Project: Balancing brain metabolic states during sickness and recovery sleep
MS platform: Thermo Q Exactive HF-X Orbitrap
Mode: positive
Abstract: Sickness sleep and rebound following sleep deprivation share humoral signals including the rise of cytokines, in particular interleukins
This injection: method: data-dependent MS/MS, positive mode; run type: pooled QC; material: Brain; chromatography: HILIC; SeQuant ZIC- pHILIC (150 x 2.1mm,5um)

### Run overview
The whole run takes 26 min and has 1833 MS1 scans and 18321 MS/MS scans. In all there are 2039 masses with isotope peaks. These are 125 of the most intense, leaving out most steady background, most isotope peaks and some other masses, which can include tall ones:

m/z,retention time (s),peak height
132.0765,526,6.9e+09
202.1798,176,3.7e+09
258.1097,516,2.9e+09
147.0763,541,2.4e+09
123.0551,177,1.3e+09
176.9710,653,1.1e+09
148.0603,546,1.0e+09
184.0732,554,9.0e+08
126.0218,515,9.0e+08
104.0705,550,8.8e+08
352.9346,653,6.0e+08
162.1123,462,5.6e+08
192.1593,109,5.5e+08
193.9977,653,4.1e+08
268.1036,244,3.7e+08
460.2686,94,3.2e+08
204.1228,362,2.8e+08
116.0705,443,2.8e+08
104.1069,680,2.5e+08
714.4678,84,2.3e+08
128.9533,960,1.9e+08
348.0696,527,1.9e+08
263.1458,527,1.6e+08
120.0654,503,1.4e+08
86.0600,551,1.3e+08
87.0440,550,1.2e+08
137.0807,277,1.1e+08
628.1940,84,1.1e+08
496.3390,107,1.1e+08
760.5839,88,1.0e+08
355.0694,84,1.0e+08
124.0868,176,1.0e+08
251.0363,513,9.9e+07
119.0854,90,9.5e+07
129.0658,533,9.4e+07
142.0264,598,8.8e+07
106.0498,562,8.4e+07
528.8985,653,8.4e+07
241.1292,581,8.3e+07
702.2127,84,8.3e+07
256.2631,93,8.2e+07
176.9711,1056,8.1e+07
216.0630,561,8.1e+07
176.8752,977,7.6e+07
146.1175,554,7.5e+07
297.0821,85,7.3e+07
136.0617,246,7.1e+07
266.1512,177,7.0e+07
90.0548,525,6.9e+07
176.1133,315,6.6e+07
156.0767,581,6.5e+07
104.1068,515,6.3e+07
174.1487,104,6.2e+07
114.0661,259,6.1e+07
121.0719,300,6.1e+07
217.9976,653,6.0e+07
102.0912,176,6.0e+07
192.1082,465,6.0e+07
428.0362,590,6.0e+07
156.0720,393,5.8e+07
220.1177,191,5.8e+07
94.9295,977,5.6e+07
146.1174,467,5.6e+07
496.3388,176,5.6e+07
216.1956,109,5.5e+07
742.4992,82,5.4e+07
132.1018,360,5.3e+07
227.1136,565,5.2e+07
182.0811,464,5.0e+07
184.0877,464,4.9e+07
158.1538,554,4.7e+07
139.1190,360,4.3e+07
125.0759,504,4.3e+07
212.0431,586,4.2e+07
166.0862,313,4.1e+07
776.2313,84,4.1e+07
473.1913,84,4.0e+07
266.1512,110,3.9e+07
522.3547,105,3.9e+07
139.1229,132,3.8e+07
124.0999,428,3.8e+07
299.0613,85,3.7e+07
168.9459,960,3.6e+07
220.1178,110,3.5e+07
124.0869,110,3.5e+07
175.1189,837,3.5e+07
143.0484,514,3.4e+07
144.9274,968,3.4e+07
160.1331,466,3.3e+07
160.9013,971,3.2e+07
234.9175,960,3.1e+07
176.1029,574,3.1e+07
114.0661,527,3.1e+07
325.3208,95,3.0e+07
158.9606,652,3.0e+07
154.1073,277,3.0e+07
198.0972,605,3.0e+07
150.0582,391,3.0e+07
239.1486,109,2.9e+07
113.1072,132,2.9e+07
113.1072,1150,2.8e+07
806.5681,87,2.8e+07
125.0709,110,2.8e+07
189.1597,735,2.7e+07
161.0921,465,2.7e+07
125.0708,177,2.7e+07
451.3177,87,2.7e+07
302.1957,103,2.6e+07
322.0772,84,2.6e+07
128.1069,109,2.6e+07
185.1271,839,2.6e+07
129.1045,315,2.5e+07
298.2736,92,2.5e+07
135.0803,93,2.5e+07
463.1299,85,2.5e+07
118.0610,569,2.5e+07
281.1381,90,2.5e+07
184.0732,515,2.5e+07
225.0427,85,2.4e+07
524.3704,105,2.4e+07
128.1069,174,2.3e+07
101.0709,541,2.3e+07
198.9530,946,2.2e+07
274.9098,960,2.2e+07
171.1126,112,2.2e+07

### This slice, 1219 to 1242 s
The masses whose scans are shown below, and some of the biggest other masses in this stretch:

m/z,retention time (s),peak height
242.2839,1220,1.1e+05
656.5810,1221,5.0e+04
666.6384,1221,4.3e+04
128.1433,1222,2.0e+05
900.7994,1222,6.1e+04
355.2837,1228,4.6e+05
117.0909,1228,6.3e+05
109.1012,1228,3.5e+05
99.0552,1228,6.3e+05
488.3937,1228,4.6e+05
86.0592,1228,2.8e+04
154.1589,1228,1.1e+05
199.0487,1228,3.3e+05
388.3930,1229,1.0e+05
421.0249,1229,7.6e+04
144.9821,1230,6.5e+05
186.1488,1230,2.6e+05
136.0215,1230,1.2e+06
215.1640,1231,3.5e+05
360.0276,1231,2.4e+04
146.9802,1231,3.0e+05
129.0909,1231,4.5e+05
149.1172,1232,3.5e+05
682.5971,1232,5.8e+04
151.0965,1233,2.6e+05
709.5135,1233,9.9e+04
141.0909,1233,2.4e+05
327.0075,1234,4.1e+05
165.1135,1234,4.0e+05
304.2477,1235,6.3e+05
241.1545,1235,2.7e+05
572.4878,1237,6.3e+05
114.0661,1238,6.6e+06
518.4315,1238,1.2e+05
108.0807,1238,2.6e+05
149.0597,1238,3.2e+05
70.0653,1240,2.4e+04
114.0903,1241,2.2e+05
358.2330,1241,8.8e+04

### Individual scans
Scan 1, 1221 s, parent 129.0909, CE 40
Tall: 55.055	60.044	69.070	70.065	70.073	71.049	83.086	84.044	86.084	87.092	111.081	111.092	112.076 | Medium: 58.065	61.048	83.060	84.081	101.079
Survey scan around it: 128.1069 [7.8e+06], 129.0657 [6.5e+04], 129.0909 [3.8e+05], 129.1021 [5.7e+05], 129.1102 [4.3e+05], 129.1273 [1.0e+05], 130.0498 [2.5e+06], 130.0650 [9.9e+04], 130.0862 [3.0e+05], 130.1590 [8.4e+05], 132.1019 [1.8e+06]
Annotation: Precursor loses CH2O2 to 83.086, C2H4O2 to 69.070. By mass alone: 111.081 C7H11O+, 87.092 C4H11N2+, 84.081 C5H10N+, 84.044 C4H6NO+, 83.086 C6H11+, 83.060 C4H7N2+, 71.049 C4H7O+, 70.065 C4H8N+, 69.070 C5H9+, 60.044 C2H6NO+, 58.065 C3H8N+, 55.055 C4H7+. Commonly read as 84.044 (glutamate or glutamine fragment), 70.065 (proline immonium), though other structures fit. No formula scored well. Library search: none. The spectrum may be mixed.

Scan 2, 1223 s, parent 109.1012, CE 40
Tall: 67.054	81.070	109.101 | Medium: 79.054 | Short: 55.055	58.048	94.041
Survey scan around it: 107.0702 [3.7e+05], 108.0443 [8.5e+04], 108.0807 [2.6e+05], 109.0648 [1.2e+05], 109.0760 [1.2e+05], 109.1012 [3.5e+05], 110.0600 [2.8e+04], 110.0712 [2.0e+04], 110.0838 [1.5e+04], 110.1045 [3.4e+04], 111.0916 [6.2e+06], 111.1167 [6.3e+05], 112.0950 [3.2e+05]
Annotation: The ion is C8H13+.
Peaks: m/z 109.101 precursor; m/z 81.070 C6H9+ loss of C2H4; m/z 79.054 C6H7+ loss of C2H6; m/z 67.054 C5H7+ loss of C3H6; m/z 55.055 C4H7+ loss of C4H6

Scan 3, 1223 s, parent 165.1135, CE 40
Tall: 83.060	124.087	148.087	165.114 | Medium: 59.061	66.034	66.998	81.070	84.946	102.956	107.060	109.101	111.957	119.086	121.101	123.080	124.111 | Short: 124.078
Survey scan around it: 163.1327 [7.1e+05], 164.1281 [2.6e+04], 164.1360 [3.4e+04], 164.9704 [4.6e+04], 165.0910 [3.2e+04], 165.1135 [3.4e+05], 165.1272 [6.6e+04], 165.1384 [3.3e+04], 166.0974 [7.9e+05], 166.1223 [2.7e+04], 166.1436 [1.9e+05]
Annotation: The ion is C8H13N4+.
Peaks: m/z 165.114 precursor; m/z 148.087 C8H10N3+ loss of NH3; m/z 124.087 C6H10N3+ loss of C2H3N; m/z 107.060 C6H7N2+ loss of C2H6N2; m/z 83.060 C4H7N2+ loss of C4H6N2; m/z 81.070 C6H9+ loss of C2H4N4; m/z 66.034 C4H4N+ loss of C4H9N3; m/z 59.061 C2H7N2+ loss of C6H6N2

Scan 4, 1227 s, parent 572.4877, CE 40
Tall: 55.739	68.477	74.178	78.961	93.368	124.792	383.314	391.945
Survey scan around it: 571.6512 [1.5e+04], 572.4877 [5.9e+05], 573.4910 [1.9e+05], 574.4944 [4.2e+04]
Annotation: The ion is C33H66NO6+. Some main peaks are unassigned, so the spectrum may be mixed.

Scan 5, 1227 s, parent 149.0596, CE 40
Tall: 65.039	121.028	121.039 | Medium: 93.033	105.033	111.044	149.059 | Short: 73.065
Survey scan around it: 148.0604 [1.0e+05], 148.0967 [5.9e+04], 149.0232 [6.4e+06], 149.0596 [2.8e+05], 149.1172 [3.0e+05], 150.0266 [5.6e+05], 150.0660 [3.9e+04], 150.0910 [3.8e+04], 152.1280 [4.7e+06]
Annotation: The ion is C9H9O2+.
Peaks: m/z 149.059 precursor; m/z 121.028 C7H5O2+ loss of C2H4; m/z 111.044 C6H7O2+ loss of C3H2; m/z 105.033 C7H5O+ loss of C2H4O; m/z 93.033 C6H5O+ loss of C3H4O; m/z 65.039 C5H5+ loss of C4H4O2
Chance of each structure for C9H10O3 [M+H-H2O]+: 0.20 Ethyl salicylate, CCOC(=O)c1ccccc1O; 0.03 2-Ethoxybenzoic acid, CCOc1ccccc1C(=O)O; 0.77 not listed

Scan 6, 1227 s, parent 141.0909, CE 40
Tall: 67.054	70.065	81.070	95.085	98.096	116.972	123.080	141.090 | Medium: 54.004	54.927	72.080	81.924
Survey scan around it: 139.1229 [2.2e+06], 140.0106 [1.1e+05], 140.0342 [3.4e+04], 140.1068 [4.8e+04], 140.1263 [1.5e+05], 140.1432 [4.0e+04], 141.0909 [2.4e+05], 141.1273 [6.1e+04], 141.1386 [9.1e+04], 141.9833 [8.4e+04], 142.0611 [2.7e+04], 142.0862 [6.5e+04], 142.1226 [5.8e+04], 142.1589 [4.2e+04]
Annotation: Precursor loses H2O to 123.080, CH2O2 to 95.085, C2H4O2 to 81.070. By mass alone: 123.080 C8H11O+, 95.085 C7H11+, 81.070 C6H9+, 72.080 C4H10N+, 70.065 C4H8N+, 67.054 C5H7+. Commonly read as 70.065 (proline immonium), though other structures fit. No formula scored well. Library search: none.

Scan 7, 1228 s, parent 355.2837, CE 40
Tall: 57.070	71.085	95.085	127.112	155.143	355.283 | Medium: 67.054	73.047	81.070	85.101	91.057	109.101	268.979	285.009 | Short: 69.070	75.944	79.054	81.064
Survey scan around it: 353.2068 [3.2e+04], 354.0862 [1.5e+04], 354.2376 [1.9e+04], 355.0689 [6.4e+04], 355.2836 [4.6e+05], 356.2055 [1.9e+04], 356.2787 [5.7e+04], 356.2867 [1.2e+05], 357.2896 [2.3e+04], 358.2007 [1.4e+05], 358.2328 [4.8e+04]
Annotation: The ion is C21H39O4+. May be an in-source fragment.
Peaks: m/z 355.283 precursor; m/z 155.143 C10H19O+; m/z 127.112 C8H15O+; m/z 109.101 C8H13+; m/z 95.085 C7H11+; m/z 85.101 C6H13+; m/z 81.070 C6H9+; m/z 71.085 C5H11+; m/z 69.070 C5H9+; m/z 67.054 C5H7+; m/z 57.070 C4H9+

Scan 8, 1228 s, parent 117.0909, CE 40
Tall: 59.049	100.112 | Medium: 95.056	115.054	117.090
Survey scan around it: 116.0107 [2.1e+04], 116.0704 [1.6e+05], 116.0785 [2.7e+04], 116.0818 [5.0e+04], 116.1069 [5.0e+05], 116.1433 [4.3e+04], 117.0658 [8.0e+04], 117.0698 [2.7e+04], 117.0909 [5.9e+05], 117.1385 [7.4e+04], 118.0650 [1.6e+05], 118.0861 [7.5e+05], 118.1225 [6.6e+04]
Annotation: The ion is C6H13O2+.
Peaks: m/z 117.090 precursor; m/z 59.049 C3H7O+ loss of C3H6O

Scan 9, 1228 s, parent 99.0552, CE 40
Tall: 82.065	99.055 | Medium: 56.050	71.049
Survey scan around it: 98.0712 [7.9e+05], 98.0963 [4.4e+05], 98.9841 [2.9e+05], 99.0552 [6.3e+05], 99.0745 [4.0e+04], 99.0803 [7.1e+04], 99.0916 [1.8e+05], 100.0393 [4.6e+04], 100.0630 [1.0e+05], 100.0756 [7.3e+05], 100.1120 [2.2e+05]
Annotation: C4H7N2O+; most likely C4H6N2O as [M+H]+. No structure assigned. The spectrum may be mixed.

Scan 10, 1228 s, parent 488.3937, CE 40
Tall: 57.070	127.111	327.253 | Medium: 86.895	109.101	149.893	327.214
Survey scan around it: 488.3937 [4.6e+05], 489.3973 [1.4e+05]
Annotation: The ion is C27H54NO6+. Class: Glycerolipids.
Peaks: m/z 327.253 C19H35O4+ loss of C8H19NO2; m/z 127.111 C8H15O+; m/z 109.101 C8H13+; m/z 57.070 C4H9+

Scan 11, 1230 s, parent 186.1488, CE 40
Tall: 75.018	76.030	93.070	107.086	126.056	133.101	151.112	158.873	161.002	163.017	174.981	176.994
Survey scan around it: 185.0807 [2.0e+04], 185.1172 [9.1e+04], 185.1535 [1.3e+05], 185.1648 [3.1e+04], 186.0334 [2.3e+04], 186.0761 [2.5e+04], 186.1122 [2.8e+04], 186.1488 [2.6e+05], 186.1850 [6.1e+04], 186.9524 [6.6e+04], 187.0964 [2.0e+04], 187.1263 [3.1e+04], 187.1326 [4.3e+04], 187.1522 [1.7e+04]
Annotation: The ion is C10H20NO2+.

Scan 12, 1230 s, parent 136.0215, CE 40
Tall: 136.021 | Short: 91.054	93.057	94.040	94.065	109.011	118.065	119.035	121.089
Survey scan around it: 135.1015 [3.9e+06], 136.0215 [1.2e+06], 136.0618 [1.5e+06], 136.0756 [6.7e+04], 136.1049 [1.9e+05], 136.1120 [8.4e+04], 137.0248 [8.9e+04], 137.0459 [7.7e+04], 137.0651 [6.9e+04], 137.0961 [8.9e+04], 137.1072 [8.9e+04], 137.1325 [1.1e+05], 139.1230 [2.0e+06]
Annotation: Tentative composition C7H6NS+. The spectrum may be mixed.

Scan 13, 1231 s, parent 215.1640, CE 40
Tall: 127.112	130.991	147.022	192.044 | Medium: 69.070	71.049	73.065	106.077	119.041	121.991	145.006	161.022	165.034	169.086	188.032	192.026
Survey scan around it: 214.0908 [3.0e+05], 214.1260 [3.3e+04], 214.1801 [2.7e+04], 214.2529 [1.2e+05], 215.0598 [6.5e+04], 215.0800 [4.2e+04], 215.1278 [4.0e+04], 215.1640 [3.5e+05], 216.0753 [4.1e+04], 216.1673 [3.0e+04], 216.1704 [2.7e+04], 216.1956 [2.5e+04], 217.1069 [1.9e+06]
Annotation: Tentative composition C12H23O3+. Some main peaks are unassigned, so the spectrum may be mixed.

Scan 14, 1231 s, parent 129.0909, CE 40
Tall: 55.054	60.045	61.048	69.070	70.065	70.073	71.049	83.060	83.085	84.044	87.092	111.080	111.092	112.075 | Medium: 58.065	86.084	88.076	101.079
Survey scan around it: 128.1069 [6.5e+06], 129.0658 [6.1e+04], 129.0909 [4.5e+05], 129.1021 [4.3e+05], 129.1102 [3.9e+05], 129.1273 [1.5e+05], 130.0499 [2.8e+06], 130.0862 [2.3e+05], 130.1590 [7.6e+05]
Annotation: Precursor loses H2O to 111.080, CH2O2 to 83.085, C2H4O2 to 69.070. By mass alone: 111.080 C7H11O+, 88.076 C4H10NO+, 87.092 C4H11N2+, 84.044 C4H6NO+, 83.085 C6H11+, 83.060 C4H7N2+, 71.049 C4H7O+, 70.065 C4H8N+, 69.070 C5H9+, 60.045 C2H6NO+, 58.065 C3H8N+, 55.054 C4H7+. Commonly read as 84.044 (glutamate or glutamine fragment), 70.065 (proline immonium), though other structures fit. No formula scored well. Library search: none. The spectrum may be mixed.

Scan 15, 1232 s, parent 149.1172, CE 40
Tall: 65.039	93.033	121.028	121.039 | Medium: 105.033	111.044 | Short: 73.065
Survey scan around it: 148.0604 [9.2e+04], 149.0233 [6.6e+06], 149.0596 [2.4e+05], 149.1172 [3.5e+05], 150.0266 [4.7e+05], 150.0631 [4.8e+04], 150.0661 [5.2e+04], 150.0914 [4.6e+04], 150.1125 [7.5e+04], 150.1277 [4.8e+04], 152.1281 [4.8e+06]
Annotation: Tentative composition C7H17O3+. The spectrum may be mixed.

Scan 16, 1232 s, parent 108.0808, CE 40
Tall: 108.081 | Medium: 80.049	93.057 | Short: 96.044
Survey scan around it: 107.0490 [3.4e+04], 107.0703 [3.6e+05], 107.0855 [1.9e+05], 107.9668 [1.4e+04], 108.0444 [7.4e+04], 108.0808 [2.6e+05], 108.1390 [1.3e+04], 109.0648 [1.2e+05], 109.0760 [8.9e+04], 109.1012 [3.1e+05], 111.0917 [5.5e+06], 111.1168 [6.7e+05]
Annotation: C7H10N+; most likely C7H9N as [M+H]+. No structure assigned.
Peaks: m/z 108.081 precursor; m/z 93.057 C6H7N+•; m/z 80.049 C5H6N+ loss of C2H4
Chance of each structure for C7H9N [M+H]+: 0.22 3-ethylpyridine, CCc1cccnc1; 0.10 2-ethylpyridine, CCc1ccccn1; 0.05 4-Methylaniline, Cc1ccc(N)cc1; 0.04 4-ethylpyridine, CCc1ccncc1; 0.03 o-Toluidine, Cc1ccccc1N; 0.56 not listed

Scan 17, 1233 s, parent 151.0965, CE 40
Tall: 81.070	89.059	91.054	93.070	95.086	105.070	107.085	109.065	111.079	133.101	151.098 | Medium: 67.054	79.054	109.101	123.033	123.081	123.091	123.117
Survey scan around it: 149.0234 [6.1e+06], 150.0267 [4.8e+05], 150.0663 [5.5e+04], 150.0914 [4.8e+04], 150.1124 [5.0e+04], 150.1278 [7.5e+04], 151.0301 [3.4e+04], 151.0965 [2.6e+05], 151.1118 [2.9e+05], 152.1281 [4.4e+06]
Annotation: C6H15O4+; most likely C6H14O4 as [M+H]+. No structure assigned. Some main peaks are unassigned, so the spectrum may be mixed. The spectrum may be mixed.

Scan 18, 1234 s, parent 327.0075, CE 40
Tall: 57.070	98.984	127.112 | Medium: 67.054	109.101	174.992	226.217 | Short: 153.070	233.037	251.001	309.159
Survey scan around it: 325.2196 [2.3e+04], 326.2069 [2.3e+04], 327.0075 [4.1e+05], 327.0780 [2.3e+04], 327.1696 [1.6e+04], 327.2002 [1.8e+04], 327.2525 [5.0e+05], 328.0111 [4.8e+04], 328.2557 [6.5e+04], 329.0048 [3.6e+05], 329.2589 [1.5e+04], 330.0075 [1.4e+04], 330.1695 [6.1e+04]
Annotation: Tentative composition C9H19Cl3O4P+. The spectrum may be mixed.
Peaks: m/z 127.112 C8H15O+; m/z 109.101 C8H13+; m/z 67.054 C5H7+; m/z 57.070 C4H9+

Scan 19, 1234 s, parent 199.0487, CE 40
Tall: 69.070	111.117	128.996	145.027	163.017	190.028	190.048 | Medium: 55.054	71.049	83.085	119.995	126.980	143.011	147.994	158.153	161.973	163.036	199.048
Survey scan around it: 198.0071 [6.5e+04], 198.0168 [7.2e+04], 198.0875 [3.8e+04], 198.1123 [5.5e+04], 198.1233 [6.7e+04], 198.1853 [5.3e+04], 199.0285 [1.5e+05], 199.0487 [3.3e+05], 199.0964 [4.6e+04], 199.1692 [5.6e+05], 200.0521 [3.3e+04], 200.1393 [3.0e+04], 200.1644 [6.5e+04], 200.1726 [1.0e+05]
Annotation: No formula scored well. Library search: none. The spectrum may be mixed.

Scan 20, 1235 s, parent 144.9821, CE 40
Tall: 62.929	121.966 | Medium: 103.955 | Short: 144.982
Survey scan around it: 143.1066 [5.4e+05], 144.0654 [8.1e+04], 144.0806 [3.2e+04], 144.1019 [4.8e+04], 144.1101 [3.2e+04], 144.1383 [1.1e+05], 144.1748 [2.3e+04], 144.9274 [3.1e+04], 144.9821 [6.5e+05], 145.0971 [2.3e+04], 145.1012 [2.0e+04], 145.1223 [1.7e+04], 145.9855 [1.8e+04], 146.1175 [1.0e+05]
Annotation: Likely inorganic or metal-containing ion.

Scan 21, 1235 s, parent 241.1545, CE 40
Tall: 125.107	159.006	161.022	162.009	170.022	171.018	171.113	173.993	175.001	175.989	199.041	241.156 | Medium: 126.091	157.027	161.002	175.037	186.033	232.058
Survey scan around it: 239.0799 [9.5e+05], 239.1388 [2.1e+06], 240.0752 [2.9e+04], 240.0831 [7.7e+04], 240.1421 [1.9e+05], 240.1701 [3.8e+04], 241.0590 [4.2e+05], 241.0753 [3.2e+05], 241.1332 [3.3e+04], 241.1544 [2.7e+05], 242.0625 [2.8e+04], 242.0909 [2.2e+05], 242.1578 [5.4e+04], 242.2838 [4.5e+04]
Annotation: Tentative composition C12H21N2O3+. Some main peaks are unassigned, so the spectrum may be mixed. The spectrum may be mixed.

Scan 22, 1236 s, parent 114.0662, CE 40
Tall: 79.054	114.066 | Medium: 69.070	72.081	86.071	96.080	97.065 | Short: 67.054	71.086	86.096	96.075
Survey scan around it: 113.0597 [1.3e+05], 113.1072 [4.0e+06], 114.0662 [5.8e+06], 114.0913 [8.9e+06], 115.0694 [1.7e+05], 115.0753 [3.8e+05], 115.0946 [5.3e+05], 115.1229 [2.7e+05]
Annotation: Tentative composition C4H8N3O+. The spectrum may be mixed.

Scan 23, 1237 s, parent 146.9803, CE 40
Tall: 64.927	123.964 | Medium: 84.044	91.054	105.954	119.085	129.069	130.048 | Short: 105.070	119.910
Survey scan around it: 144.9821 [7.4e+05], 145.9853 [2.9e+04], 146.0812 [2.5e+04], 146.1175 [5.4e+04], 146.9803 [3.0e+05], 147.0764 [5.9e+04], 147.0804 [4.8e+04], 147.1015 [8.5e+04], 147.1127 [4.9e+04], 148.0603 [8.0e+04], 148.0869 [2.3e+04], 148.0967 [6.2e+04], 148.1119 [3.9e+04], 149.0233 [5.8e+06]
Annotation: Likely inorganic or metal-containing ion. A better scan would help confirm this.

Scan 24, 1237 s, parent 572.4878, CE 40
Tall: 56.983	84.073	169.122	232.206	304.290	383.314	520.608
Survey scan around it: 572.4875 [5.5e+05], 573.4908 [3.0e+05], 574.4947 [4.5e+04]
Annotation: The ion is C33H66NO6+.

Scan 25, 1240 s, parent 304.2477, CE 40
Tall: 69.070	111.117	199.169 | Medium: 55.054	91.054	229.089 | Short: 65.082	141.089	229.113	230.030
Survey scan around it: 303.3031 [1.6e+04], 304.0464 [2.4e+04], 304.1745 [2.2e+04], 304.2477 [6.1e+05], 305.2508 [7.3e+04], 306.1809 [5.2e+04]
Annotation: Likely 2,2,4-Trimethyl-1,3-pentadienol diisobutyrate, CC(C)C(=O)OCC(C)(C)C(OC(=O)C(C)C)C(C)C or a close isomer (C16H30O4, [M+NH4]+). Class: Carboxylic acids and derivatives.
Peaks: m/z 199.169 C12H23O2+ loss of C4H11NO2; m/z 111.117 C8H15+ loss of C8H19NO4; m/z 91.054 C7H7+; m/z 69.070 C5H9+; m/z 55.054 C4H7+
Chance of each structure for C16H30O4 [M+NH4]+: 0.44 2,2,4-Trimethyl-1,3-pentadienol diisobutyrate, CC(C)C(=O)OCC(C)(C)C(OC(=O)C(C)C)C(C)C; 0.56 not listed

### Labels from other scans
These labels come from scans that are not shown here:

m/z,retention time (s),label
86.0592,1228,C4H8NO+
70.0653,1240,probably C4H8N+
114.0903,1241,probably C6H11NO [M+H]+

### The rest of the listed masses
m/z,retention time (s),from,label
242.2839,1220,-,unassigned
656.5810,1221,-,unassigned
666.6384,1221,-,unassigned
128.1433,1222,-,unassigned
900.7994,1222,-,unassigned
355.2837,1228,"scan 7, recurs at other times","C21H39O4+ (perhaps background, or a peak's tail)"
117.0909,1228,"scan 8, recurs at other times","C6H13O2+ (perhaps background, or a peak's tail)"
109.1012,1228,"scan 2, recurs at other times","C8H13+ (perhaps background, or a peak's tail)"
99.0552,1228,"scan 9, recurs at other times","probably C4H6N2O [M+H]+ (the spectrum may be mixed) (perhaps background, or a peak's tail)"
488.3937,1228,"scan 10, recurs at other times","C27H54NO6+ (perhaps background, or a peak's tail)"
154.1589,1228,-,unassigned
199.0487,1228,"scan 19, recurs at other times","unassigned (perhaps background, or a peak's tail)"
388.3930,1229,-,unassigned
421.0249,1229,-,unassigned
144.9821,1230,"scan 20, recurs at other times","probably an inorganic or metal-containing ion (perhaps background, or a peak's tail)"
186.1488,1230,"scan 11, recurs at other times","probably C10H20NO2+ (perhaps background, or a peak's tail)"
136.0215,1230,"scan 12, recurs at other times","tentatively C7H6NS+ (the spectrum may be mixed) (perhaps background, or a peak's tail)"
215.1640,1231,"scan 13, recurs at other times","tentatively C12H23O3+ (the spectrum may be mixed) (perhaps background, or a peak's tail)"
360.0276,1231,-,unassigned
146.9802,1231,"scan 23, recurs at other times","probably an inorganic or metal-containing ion (perhaps background, or a peak's tail)"
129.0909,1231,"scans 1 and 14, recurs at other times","unassigned (perhaps background, or a peak's tail)"
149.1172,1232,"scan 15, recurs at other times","tentatively C7H17O3+ (the spectrum may be mixed) (perhaps background, or a peak's tail)"
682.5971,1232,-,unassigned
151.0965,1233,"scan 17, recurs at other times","probably C6H14O4 [M+H]+ (the spectrum may be mixed) (perhaps background, or a peak's tail)"
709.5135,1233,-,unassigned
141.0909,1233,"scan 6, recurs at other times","unassigned (perhaps background, or a peak's tail)"
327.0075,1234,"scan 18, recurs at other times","tentatively C9H19Cl3O4P+ (the spectrum may be mixed) (perhaps background, or a peak's tail)"
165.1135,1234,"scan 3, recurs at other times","C8H13N4+ (perhaps background, or a peak's tail)"
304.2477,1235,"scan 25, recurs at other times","likely 2,2,4-Trimethyl-1,3-pentadienol diisobutyrate or an isomer, C16H30O4 [M+NH4]+, usually a lab contaminant (perhaps background, or a peak's tail)"
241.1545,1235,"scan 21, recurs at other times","tentatively C12H21N2O3+ (the spectrum may be mixed) (perhaps background, or a peak's tail)"
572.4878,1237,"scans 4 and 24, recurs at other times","probably C33H66NO6+ (the spectrum may be mixed) (perhaps background, or a peak's tail)"
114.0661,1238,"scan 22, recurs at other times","tentatively C4H8N3O+ (the spectrum may be mixed) (perhaps background, or a peak's tail)"
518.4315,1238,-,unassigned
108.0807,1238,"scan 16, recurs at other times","probably C7H9N [M+H]+ (perhaps background, or a peak's tail)"
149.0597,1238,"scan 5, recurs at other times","C9H9O2+ (perhaps background, or a peak's tail)"
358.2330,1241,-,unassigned